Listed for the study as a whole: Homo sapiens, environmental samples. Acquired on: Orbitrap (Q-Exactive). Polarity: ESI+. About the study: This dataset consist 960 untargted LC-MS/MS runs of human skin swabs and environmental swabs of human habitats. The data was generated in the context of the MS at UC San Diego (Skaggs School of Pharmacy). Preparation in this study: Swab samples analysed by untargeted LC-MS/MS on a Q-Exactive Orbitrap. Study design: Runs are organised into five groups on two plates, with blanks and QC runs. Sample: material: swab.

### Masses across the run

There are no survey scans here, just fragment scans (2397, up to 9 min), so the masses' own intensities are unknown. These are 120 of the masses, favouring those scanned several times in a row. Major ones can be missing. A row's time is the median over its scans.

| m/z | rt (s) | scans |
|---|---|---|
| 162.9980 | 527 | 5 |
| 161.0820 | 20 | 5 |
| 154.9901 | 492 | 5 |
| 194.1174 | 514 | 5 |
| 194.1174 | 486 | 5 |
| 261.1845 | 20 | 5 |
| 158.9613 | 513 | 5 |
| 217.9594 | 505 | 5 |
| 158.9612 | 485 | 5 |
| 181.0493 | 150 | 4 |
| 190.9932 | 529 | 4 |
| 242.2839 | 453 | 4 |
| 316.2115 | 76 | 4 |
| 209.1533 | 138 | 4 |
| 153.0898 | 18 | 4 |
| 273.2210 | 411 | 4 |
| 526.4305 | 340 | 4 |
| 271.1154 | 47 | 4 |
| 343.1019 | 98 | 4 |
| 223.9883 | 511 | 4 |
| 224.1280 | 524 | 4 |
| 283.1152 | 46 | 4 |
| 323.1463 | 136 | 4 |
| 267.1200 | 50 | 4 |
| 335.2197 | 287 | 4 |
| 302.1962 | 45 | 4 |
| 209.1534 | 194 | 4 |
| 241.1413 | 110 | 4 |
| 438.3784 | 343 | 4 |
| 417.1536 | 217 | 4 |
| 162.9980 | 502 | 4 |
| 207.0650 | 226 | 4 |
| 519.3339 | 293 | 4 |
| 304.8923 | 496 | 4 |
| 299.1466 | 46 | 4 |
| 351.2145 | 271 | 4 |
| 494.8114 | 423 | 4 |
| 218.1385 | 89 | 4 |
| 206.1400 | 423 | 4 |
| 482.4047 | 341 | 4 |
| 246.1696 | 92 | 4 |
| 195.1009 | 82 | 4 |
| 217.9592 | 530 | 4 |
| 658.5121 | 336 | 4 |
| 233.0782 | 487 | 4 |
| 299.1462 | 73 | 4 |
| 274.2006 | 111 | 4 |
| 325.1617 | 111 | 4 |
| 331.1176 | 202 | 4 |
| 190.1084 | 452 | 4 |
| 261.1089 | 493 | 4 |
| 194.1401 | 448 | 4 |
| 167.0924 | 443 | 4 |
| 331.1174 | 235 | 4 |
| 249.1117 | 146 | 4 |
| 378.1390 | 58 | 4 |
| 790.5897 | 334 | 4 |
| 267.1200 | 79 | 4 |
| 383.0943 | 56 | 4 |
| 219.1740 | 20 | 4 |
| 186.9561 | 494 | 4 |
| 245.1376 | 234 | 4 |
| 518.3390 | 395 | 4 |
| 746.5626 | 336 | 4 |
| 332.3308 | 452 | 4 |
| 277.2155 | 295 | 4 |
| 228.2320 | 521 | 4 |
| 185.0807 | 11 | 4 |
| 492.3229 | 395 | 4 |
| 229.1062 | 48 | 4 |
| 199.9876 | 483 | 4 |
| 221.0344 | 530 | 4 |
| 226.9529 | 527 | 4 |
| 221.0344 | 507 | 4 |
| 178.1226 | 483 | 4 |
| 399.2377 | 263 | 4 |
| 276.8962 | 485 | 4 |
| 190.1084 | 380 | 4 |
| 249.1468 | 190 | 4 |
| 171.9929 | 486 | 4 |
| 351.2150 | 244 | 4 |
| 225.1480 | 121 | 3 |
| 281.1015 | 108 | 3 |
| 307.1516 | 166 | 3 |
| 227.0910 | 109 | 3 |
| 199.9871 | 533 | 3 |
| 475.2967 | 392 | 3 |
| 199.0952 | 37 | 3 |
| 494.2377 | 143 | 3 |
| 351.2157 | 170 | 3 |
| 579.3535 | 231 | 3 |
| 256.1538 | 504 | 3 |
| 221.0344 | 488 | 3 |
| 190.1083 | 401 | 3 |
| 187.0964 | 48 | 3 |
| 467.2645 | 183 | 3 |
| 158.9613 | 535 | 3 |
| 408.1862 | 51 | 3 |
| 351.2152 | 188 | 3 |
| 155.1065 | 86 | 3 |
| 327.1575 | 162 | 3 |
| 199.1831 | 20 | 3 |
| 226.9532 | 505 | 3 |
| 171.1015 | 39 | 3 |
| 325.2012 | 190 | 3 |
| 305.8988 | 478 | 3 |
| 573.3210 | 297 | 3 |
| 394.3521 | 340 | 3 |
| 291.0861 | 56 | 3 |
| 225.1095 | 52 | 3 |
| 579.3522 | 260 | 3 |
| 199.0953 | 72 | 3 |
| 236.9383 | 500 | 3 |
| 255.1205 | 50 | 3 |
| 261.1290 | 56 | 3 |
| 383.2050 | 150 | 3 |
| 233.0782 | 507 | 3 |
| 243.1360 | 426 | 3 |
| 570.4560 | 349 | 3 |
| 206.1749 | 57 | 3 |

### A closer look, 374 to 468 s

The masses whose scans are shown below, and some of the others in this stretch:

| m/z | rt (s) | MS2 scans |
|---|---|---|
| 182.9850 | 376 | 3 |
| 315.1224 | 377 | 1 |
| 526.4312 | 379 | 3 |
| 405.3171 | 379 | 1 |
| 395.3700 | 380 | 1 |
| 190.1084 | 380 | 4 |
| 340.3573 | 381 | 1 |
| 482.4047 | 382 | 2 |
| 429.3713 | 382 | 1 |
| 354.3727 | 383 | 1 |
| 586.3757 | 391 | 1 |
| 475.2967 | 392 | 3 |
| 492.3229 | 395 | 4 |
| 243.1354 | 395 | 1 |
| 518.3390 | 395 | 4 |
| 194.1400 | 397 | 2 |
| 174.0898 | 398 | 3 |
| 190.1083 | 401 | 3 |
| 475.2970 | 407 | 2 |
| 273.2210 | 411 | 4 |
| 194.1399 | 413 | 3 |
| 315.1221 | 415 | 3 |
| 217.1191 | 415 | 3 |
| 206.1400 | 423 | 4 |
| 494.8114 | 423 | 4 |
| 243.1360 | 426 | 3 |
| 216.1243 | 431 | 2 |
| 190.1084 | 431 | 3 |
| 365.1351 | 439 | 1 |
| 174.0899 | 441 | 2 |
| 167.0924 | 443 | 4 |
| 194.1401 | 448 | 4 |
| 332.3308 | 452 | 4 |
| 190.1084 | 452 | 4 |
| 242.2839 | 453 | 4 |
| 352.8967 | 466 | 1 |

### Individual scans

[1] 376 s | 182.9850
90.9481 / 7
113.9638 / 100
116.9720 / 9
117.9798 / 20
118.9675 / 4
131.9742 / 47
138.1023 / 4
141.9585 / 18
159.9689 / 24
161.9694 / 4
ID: Likely inorganic or metal-containing ion. Confidence 0.80.

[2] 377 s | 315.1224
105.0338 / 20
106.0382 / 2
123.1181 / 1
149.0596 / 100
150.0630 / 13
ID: Fragments: 149.0596 C9H9O2+, 105.0338 C7H5O+. Likely Diethylene glycol dibenzoate, O=C(OCCOCCOC(=O)c1ccccc1)c1ccccc1 or a close isomer (C18H18O5, [M+H]+). Confidence 0.89.
Structure candidates for C18H18O5 [M+H]+, most likely first:
  Diethylene glycol dibenzoate, O=C(OCCOCCOC(=O)c1ccccc1)c1ccccc1, p=0.42
  not listed, p=0.58

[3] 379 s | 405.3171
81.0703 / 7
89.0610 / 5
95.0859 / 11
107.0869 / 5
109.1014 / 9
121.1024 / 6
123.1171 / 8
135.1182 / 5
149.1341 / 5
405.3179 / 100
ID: Small ions: 123.1171 C9H15+, 109.1014 C8H13+, 95.0859 C7H11+, 81.0703 C6H9+. No confident formula. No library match.

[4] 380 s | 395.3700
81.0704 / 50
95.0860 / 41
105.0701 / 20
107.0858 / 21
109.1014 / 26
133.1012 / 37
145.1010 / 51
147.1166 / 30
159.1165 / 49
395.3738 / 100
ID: Small ions: 159.1165 C12H15+, 147.1166 C11H15+, 145.1010 C11H13+, 95.0860 C7H11+, 81.0704 C6H9+. No confident formula. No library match.

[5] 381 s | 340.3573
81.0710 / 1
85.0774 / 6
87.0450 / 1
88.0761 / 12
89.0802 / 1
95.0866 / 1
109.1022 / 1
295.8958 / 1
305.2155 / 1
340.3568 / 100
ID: Ion formula probably C22H46NO+. A better scan would help confirm this. Confidence 0.73.
Structure candidates for C22H45NO [M+H]+, most likely first:
  Docosanamide, CCCCCCCCCCCCCCCCCCCCCC(N)=O, p=0.09
  4-octadecylmorpholine, CCCCCCCCCCCCCCCCCCN1CCOCC1, p=0.04
  not listed, p=0.87

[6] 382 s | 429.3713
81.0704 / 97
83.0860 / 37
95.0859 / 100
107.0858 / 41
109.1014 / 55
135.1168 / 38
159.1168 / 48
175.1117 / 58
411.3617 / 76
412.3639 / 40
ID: Neutral losses: H2O to 411.3617. Tentative formulas, best first: C29H49O2+, score 0.94. Under C29H49O2+: peaks explained: 411.3617 C29H47O+, 175.1117 C12H15O+, 159.1168 C12H15+, 109.1014 C8H13+, 95.0859 C7H11+, 81.0704 C6H9+. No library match.

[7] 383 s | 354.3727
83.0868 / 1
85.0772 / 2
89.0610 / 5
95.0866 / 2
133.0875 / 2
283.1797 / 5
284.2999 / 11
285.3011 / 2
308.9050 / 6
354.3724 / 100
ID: Ion formula C23H48NO+; adduct and structure open.

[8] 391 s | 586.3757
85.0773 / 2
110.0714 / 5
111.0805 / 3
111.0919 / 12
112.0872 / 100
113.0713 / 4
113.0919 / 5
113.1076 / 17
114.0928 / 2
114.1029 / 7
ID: Small ions: 114.1029 C5H12N3+, 113.1076 C6H13N2+, 112.0872 C5H10N3+, 111.0919 C6H11N2+. No confident formula. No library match.

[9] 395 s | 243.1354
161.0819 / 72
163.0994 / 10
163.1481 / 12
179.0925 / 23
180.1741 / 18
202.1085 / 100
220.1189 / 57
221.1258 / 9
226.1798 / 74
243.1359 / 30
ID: Ion formula C12H15N6+; adduct and structure open. Another ion of the same compound would help confirm this.

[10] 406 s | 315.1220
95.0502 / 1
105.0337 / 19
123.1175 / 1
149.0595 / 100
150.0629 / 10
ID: Assigned ions: 149.0595 C9H9O2+, 105.0337 C7H5O+. Likely Diethylene glycol dibenzoate, O=C(OCCOCCOC(=O)c1ccccc1)c1ccccc1 or a close isomer (C18H18O5, [M+H]+). Confidence 0.89.
Structure candidates for C18H18O5 [M+H]+, most likely first:
  Diethylene glycol dibenzoate, O=C(OCCOCCOC(=O)c1ccccc1)c1ccccc1, p=0.42
  not listed, p=0.58

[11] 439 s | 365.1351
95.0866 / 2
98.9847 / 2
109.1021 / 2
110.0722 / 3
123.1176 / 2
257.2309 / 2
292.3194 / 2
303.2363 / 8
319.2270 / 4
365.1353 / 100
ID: Ion formula probably C20H22NaO5+. A better scan would help confirm this.

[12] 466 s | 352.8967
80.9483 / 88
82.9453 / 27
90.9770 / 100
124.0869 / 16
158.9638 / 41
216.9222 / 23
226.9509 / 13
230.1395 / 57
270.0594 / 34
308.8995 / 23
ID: Likely salt cluster ion: C4H4O8ClNa6+. Confidence 0.90.

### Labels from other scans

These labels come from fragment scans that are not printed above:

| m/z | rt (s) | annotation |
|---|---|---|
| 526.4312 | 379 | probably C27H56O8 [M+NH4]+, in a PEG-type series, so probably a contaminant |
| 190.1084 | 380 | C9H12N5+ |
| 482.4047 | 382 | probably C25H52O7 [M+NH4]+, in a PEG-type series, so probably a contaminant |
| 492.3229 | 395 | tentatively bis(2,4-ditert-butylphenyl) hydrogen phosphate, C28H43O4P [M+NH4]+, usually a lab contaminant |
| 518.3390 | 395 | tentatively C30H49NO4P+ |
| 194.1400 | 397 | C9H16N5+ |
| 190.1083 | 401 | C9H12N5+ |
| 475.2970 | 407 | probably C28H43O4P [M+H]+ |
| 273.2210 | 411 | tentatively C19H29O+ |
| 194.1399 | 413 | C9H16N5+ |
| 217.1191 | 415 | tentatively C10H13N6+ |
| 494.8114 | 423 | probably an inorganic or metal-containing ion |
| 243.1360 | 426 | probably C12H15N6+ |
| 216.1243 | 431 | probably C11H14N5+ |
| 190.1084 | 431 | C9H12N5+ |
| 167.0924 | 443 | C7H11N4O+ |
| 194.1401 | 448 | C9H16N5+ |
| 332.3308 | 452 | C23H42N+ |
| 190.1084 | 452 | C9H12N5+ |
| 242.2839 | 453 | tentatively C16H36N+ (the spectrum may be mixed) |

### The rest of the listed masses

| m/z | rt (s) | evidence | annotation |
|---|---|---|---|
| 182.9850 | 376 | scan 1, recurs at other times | probably an inorganic or metal-containing ion (perhaps background, or a peak's tail) |
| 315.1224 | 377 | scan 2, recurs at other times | likely Diethylene glycol dibenzoate or an isomer, C18H18O5 [M+H]+, usually a lab contaminant (perhaps background, or a peak's tail) |
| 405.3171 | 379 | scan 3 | unassigned |
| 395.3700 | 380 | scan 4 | unassigned |
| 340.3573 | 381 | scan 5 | tentatively C22H46NO+ |
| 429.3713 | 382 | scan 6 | unassigned |
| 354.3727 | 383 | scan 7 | probably C23H48NO+ |
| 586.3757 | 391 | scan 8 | unassigned |
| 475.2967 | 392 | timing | probably [M+H]+ of the molecule that gives 492.3229 (C28H43O4P), usually a lab contaminant |
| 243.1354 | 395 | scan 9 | probably C12H15N6+ |
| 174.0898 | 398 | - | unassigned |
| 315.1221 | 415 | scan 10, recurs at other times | likely Diethylene glycol dibenzoate or an isomer, C18H18O5 [M+H]+, usually a lab contaminant (perhaps background, or a peak's tail) |
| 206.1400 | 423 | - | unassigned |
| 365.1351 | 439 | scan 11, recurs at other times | tentatively C20H22NaO5+ (perhaps background, or a peak's tail) |
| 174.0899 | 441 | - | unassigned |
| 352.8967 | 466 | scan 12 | probably a salt cluster ion |

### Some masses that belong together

- At 395 s, 2 masses probably come from one molecule, tentatively bis(2,4-ditert-butylphenyl) hydrogen phosphate (C28H43O4P), usually a lab contaminant: 492.3229 [M+NH4]+ and 475.2967 [M+H]+.